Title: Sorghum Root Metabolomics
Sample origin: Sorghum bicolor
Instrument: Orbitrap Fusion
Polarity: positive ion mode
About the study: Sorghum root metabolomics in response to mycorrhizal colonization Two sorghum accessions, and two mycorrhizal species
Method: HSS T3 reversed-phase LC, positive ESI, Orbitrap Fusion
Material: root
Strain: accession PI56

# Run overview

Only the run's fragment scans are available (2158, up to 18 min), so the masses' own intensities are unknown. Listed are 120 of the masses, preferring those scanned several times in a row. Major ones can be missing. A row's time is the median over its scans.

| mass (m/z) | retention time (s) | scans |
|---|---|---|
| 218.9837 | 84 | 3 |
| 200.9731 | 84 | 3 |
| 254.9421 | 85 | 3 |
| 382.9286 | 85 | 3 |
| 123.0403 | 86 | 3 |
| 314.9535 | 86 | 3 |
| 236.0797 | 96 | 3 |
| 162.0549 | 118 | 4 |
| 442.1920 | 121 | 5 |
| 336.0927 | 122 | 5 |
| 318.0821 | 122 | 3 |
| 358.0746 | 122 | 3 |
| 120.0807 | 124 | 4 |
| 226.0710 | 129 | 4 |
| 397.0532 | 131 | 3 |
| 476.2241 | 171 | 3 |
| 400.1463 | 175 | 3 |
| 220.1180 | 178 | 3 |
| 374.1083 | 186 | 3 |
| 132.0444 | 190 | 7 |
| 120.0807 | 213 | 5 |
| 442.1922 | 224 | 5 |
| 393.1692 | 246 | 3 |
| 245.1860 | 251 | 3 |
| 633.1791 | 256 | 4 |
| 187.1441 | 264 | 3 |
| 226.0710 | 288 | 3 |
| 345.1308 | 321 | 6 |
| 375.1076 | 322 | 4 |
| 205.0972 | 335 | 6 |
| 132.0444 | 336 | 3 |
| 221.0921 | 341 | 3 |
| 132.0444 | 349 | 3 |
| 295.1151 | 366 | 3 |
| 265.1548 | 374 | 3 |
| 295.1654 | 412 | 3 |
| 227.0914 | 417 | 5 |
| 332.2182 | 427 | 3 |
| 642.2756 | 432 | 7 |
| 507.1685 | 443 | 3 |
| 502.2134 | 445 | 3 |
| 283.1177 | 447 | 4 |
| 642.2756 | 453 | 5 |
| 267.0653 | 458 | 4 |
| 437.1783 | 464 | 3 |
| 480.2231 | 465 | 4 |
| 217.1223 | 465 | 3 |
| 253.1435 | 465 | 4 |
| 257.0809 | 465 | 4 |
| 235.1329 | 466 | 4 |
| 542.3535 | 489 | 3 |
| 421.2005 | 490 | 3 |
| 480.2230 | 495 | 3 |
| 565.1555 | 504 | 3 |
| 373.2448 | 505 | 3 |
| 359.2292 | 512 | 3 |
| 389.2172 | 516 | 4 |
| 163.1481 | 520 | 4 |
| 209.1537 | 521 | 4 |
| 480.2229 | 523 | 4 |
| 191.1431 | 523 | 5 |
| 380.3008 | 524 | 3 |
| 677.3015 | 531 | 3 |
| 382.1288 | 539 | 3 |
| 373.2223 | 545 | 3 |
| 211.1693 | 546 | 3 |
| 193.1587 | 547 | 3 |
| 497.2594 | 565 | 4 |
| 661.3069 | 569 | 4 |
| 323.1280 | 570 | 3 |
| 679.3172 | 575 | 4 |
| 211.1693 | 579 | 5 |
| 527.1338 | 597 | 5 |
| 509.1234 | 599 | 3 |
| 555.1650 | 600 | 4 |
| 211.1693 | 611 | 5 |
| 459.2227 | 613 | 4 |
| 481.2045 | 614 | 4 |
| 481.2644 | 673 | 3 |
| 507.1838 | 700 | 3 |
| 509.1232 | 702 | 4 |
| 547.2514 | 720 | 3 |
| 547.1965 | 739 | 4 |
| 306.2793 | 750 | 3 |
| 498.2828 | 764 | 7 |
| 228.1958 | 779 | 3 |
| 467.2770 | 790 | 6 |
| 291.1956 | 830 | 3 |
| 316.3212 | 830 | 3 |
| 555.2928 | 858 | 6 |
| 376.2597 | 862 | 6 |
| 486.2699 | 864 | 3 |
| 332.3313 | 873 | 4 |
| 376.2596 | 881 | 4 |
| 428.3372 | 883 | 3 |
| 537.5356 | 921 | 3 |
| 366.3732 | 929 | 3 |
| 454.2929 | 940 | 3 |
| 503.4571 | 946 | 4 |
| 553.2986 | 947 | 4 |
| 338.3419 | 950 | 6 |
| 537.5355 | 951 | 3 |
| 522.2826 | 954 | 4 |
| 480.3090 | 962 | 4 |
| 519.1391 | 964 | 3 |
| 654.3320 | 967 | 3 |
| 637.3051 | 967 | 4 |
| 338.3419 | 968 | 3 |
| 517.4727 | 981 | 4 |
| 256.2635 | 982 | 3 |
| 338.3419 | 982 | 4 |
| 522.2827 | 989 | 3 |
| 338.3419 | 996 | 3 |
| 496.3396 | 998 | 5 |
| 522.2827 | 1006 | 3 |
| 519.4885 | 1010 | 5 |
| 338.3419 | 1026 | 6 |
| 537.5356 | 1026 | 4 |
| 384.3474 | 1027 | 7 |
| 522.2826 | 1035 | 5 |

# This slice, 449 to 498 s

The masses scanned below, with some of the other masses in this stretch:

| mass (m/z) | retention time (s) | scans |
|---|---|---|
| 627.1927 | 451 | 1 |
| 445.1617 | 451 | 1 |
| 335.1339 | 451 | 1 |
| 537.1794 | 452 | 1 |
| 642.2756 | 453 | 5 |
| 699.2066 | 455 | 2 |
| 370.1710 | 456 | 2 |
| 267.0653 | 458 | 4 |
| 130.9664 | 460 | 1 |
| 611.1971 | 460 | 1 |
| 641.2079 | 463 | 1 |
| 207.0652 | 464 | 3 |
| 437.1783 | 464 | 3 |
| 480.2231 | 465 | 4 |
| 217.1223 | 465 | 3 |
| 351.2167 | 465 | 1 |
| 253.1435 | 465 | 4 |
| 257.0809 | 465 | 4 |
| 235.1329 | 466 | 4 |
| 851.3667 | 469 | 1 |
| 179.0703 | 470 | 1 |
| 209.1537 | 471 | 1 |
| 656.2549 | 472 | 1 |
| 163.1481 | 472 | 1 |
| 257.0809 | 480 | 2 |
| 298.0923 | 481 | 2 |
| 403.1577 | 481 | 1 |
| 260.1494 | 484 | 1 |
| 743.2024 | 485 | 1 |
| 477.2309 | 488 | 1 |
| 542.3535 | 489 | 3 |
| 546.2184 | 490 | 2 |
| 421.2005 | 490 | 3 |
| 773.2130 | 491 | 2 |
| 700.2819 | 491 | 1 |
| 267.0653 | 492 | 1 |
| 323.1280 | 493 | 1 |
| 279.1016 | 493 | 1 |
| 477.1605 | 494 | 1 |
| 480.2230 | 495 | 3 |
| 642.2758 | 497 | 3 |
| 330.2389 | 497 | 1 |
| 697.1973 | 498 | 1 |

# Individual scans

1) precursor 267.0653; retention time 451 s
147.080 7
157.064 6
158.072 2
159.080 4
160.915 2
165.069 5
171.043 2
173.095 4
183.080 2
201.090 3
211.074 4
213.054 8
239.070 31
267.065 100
Composition C16H11O4+; not identified further. Confidence 1.00.
Peak formulas, by exact mass: 165.069 C13H9+; 171.043 C11H7O2+; 183.080 C13H11O+; 211.074 C14H11O2+; 213.054 C13H9O3+; 239.070 C15H11O3+; 267.065 precursor

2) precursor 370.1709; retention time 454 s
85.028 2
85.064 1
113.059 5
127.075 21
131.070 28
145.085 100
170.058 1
Ion formula probably C14H28NO10+. Confidence 0.64.
Peak formulas, by exact mass: 113.059 C6H9O2+; 127.075 C7H11O2+; 131.070 C6H11O3+; 145.085 C7H13O3+

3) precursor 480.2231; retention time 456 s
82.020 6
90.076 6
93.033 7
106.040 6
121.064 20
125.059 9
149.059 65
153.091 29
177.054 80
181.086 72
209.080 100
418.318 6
C24H34NO9+; most likely C24H30O9 as [M+NH4]+. No structure assigned. Confidence 0.97.
Peak formulas, by exact mass: 93.033 C6H5O+; 121.064 C8H9O+; 125.059 C7H9O2+; 149.059 C9H9O2+; 153.091 C9H13O2+; 177.054 C10H9O3+; 181.086 C10H13O3+; 209.080 C11H13O4+

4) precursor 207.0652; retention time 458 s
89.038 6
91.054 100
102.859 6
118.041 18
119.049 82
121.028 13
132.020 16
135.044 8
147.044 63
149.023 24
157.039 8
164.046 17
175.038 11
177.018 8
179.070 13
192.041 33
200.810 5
Neutral formula C11H12O5 ([M+H-H2O]+); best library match Sinapic acid, SMILES COc1cc(C=CC(=O)O)cc(OC)c1O. (Cinnamic acids and derivatives).
Peak formulas, by exact mass: 89.038 C7H5+; 91.054 C7H7+ benzyl/tropylium; 118.041 C8H6O+•; 119.049 C8H7O+; 121.028 C7H5O2+; 135.044 C8H7O2+; 147.044 C9H7O2+ coumaroyl acylium; 149.023 C8H5O3+; 164.046 C9H8O3+•; 175.038 C10H7O3+; 177.018 C9H5O4+; 179.070 C10H11O3+; 192.041 C10H8O4+•

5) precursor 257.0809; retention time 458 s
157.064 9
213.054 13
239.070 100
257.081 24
Composition C15H13O4+; not identified further. Confidence 1.00.
Peak formulas, by exact mass: 157.064 C11H9O+; 213.054 C13H9O3+; 239.070 C15H11O3+; 257.081 precursor

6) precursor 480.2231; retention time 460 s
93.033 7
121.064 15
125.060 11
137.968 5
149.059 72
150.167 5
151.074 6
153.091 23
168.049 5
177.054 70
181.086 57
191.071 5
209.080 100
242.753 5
C24H34NO9+; most likely C24H30O9 as [M+NH4]+. No structure assigned. Confidence 0.97.
Peak formulas, by exact mass: 93.033 C6H5O+; 121.064 C8H9O+; 125.060 C7H9O2+; 149.059 C9H9O2+; 151.074 C9H11O2+; 153.091 C9H13O2+; 168.049 C4H10NO6+; 177.054 C10H9O3+; 181.086 C10H13O3+; 209.080 C11H13O4+

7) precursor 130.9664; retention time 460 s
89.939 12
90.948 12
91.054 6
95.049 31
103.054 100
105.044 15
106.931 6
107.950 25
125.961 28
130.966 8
Probably not a sample metabolite as such: iron adduct ion, FeC2H5NO2+. Confidence 0.97.

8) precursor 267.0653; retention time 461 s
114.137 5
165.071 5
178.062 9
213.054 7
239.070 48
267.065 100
Composition C16H11O4+; not identified further. Confidence 0.98.
Peak formulas, by exact mass: 213.054 C13H9O3+; 239.070 C15H11O3+; 267.065 precursor

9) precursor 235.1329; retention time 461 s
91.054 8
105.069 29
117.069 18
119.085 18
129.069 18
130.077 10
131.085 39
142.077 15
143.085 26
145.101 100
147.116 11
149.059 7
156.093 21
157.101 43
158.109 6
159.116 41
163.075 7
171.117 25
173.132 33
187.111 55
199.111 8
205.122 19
Level 3: related to the [M+H-H2O]+ ion of 10,12-dihydroxy-9-methyl-4,13-dimethylene-6-oxatricyclo[7.4.0.0<3,7>]tridecan- 5-one, C=C1C(=O)OC2CC3(C)C(O)CC(O)C(=C)C3CC12, with -C (-12.0000 Da). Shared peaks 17, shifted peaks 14. Ion formula C14H19O3+. The link is tentative.
Peak formulas, by exact mass: 91.054 C7H7+; 105.069 C8H9+; 117.069 C9H9+; 119.085 C9H11+; 129.069 C10H9+; 131.085 C10H11+; 142.077 C11H10+•; 143.085 C11H11+; 145.101 C11H13+; 147.116 C11H15+; 149.059 C9H9O2+; 156.093 C12H12+•; 157.101 C12H13+; 159.116 C12H15+; 163.075 C10H11O2+; 171.117 C13H15+; 173.132 C13H17+; 187.111 C13H15O+; 199.111 C14H15O+; 205.122 C13H17O2+

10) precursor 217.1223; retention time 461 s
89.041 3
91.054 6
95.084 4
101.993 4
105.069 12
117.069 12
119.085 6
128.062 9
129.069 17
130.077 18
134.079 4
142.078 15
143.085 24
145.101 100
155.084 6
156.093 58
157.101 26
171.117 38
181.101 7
Composition C14H17O2+; not identified further. Confidence 1.00.
Peak formulas, by exact mass: 91.054 C7H7+; 95.084 C7H11+; 105.069 C8H9+; 117.069 C9H9+; 119.085 C9H11+; 129.069 C10H9+; 130.077 C10H10+•; 142.078 C11H10+•; 143.085 C11H11+; 145.101 C11H13+; 155.084 C12H11+; 156.093 C12H12+•; 157.101 C12H13+; 171.117 C13H15+; 181.101 C14H13+

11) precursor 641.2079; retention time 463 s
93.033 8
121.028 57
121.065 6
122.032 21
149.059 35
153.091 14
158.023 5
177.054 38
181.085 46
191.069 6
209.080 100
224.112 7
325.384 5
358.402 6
C29H37O16+; most likely C29H36O16 as [M+H]+. No structure assigned. Confidence 0.84.
Peak formulas, by exact mass: 93.033 C6H5O+; 121.028 C7H5O2+; 121.065 C8H9O+; 149.059 C9H9O2+; 153.091 C9H13O2+; 177.054 C10H9O3+; 181.085 C10H13O3+; 191.069 C11H11O3+; 209.080 C11H13O4+

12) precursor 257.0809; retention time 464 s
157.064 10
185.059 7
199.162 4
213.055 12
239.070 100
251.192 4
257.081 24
Composition C15H13O4+; not identified further. Confidence 1.00.
Peak formulas, by exact mass: 157.064 C11H9O+; 185.059 C12H9O2+; 213.055 C13H9O3+; 239.070 C15H11O3+; 257.081 precursor

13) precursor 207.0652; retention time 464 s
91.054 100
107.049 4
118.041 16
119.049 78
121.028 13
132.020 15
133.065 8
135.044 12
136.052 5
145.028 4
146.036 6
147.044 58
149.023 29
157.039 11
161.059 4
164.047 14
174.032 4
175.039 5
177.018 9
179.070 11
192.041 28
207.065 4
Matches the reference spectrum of Sinapic acid. Formula C11H12O5, ion [M+H-H2O]+, structure C(=Cc1cc(OC)c(O)c(OC)c1)C(=O)O. Compound class: Phenylpropanoids and polyketides / Cinnamic acids and derivatives.
Peak formulas, by exact mass: 91.054 C7H7+ benzyl/tropylium; 107.049 C7H7O+; 118.041 C8H6O+•; 119.049 C8H7O+; 121.028 C7H5O2+; 135.044 C8H7O2+; 145.028 C9H5O2+; 147.044 C9H7O2+ coumaroyl acylium; 149.023 C8H5O3+; 164.047 C9H8O3+•; 177.018 C9H5O4+; 179.070 C10H11O3+; 192.041 C10H8O4+•; 207.065 precursor

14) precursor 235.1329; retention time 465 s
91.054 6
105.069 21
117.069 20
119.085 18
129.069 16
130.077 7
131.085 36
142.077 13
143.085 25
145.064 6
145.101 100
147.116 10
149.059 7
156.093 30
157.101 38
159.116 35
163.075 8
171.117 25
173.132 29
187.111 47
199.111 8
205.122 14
Level 3: related to the [M+H-H2O]+ ion of 10,12-dihydroxy-9-methyl-4,13-dimethylene-6-oxatricyclo[7.4.0.0<3,7>]tridecan- 5-one, C=C1C(=O)OC2CC3(C)C(O)CC(O)C(=C)C3CC12, with -C (-12.0000 Da). 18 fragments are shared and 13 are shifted. That gives C14H19O3+. Treat the relationship as a lead only.
Peak formulas, by exact mass: 91.054 C7H7+; 105.069 C8H9+; 117.069 C9H9+; 119.085 C9H11+; 129.069 C10H9+; 131.085 C10H11+; 142.077 C11H10+•; 143.085 C11H11+; 145.064 C10H9O+; 145.101 C11H13+; 147.116 C11H15+; 149.059 C9H9O2+; 156.093 C12H12+•; 157.101 C12H13+; 159.116 C12H15+; 163.075 C10H11O2+; 171.117 C13H15+; 173.132 C13H17+; 187.111 C13H15O+; 199.111 C14H15O+; 205.122 C13H17O2+

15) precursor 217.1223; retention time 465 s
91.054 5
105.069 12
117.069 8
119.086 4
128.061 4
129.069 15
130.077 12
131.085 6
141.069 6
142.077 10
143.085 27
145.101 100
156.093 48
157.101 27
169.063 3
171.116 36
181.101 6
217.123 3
Composition C14H17O2+; not identified further. Confidence 1.00.
Peak formulas, by exact mass: 91.054 C7H7+; 105.069 C8H9+; 117.069 C9H9+; 119.086 C9H11+; 129.069 C10H9+; 130.077 C10H10+•; 131.085 C10H11+; 141.069 C11H9+; 143.085 C11H11+; 145.101 C11H13+; 156.093 C12H12+•; 157.101 C12H13+; 171.116 C13H15+; 181.101 C14H13+; 217.123 precursor

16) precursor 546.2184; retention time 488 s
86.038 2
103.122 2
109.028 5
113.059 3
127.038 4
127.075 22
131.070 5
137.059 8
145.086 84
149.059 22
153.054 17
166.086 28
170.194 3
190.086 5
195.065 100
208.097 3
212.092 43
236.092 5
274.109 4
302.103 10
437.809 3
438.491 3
C24H36NO13+; most likely C24H35NO13 as [M+H]+. No structure assigned. Confidence 0.80.
Peak formulas, by exact mass: 109.028 C6H5O2+; 127.075 C7H11O2+; 131.070 C6H11O3+; 137.059 C8H9O2+; 145.086 C7H13O3+; 149.059 C9H9O2+; 153.054 C8H9O3+; 166.086 C9H12NO2+; 190.086 C11H12NO2+; 195.065 C10H11O4+; 212.092 C10H14NO4+

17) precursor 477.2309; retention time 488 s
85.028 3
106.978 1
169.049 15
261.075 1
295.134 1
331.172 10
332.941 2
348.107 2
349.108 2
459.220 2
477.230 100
C20H38NaO11+; most likely C20H38O11 as [M+Na]+. No structure assigned. Confidence 0.91. Likely class: Fatty Acyls. A better scan would help confirm this.
Peak formulas, by exact mass: 85.028 C4H5O2+; 169.049 C8H9O4+; 261.075 C14H13O5+; 331.172 C14H28NaO7+; 477.230 precursor
Structure candidates for C20H38O11 [M+Na]+, most likely first: CC(C)C(CCOC1OC(COC2OC(C)C(O)C(O)C2O)C(O)C(O)C1O)C(C)O (8%); CCC(CCOC1OC(COC2OC(C)C(O)C(O)C2O)C(O)C(O)C1O)C(C)(C)O (in silico) (3%); not listed (89%)

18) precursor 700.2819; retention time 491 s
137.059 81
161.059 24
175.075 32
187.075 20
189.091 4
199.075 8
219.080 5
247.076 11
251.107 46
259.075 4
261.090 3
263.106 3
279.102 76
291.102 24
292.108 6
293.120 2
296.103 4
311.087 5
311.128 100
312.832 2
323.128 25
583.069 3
Composition C32H46NO16+; not identified further.

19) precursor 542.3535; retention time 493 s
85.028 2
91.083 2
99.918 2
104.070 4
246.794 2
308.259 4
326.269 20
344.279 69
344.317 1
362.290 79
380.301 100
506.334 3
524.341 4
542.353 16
Composition C25H52NO11+; not identified further.

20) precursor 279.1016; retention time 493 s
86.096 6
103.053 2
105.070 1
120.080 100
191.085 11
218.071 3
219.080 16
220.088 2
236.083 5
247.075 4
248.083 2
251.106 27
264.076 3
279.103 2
Losses from the precursor: CO to 251.106, C2H4O2 to 219.080. Fragments with one fitting formula: 120.080 C8H10N+, 86.096 C5H12N+.

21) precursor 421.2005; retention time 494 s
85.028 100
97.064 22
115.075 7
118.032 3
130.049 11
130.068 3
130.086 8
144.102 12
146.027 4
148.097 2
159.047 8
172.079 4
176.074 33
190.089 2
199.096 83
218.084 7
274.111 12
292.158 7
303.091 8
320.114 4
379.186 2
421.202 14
C18H33N2O7S+; most likely C18H32N2O7S as [M+H]+. No structure assigned. Confidence 0.88. Likely class: Carboxylic acids and derivatives.
Peak formulas, by exact mass: 85.028 C4H5O2+; 97.064 C6H9O+; 115.075 C6H11O2+; 130.049 C5H8NO3+; 130.086 C6H12NO2+; 144.102 C7H14NO2+; 146.027 C5H8NO2S+; 159.047 C7H11O2S+; 172.079 C8H14NOS+; 176.074 C7H14NO2S+; 199.096 C10H15O4+; 218.084 C9H16NO3S+; 421.202 precursor
Structure candidates for C18H32N2O7S [M+H]+, most likely first: CCCC(CC(=O)OC(CC(=O)[O-])C[N+](C)(C)C)SCC(NC(C)=O)C(=O)O (in silico) (18%); not listed (82%)

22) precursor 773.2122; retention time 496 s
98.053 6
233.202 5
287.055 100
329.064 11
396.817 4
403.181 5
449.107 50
Likely Kaempferol 3-sophoroside-7-glucoside, O=c1c(OC2OC(CO)C(O)C(O)C2OC2OC(CO)C(O)C(O)C2O)c(-c2ccc(O)cc2)oc2cc(OC3OC(CO)C(O)C(O)C3O)cc(O)c12 or a close isomer (C33H40O21, [M+H]+). Confidence 0.71. Likely class: Flavonoids.
Peak formulas, by exact mass: 287.055 C15H11O6+; 329.064 C17H13O7+; 449.107 C21H21O11+

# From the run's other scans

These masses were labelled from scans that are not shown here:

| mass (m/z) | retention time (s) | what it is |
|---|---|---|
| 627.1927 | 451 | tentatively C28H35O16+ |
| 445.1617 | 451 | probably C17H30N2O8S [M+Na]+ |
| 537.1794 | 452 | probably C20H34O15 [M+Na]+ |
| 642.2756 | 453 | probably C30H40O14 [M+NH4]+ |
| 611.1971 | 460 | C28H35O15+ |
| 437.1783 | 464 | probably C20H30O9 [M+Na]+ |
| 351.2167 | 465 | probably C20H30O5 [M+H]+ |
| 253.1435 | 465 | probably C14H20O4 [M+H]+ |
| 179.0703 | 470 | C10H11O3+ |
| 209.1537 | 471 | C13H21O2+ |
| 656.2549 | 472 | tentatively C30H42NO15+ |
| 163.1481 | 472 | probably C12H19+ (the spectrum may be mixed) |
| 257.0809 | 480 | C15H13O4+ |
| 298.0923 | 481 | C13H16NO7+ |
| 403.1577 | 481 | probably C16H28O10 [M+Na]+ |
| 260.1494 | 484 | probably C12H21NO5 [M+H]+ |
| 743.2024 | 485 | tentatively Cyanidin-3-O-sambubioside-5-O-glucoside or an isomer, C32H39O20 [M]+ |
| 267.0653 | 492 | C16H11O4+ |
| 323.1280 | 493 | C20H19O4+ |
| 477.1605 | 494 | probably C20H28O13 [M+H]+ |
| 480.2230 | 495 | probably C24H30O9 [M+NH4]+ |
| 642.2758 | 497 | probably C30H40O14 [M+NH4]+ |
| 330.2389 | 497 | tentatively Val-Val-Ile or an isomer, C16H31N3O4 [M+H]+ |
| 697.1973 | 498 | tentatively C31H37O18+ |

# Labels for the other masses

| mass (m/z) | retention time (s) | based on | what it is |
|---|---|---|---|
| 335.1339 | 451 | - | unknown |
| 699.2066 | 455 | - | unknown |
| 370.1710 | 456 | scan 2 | tentatively C14H28NO10+ |
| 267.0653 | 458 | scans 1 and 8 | C16H11O4+ |
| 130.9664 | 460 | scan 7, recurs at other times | probably an iron adduct ion (perhaps background, or a peak's tail) |
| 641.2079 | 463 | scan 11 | probably C29H36O16 [M+H]+ |
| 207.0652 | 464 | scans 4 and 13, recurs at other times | putatively Sinapic acid, C11H12O5 [M+H-H2O]+ (perhaps background, or a peak's tail) |
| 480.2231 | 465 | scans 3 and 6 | probably C24H30O9 [M+NH4]+ |
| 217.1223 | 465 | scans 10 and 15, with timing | probably [M+H-2H2O]+ of the molecule that gives 253.1435 (C14H20O4) |
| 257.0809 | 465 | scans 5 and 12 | C15H13O4+ |
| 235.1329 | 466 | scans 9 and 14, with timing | probably [M+H-H2O]+ of the molecule that gives 253.1435 (C14H20O4) |
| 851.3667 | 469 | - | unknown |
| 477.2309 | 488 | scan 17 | probably C20H38O11 [M+Na]+ |
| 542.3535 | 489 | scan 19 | probably C25H52NO11+ |
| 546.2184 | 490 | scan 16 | probably C24H35NO13 [M+H]+ |
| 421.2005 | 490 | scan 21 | probably C18H32N2O7S [M+H]+ |
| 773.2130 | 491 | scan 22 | likely Kaempferol 3-sophoroside-7-glucoside or an isomer, C33H40O21 [M+H]+ |
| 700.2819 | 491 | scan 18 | probably C32H46NO16+ |
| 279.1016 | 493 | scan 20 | unknown |

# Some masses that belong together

- At 465 s, 3 masses probably come from one molecule, C14H20O4: 253.1435 [M+H]+, 235.1329 [M+H-H2O]+ and 217.1223 [M+H-2H2O]+.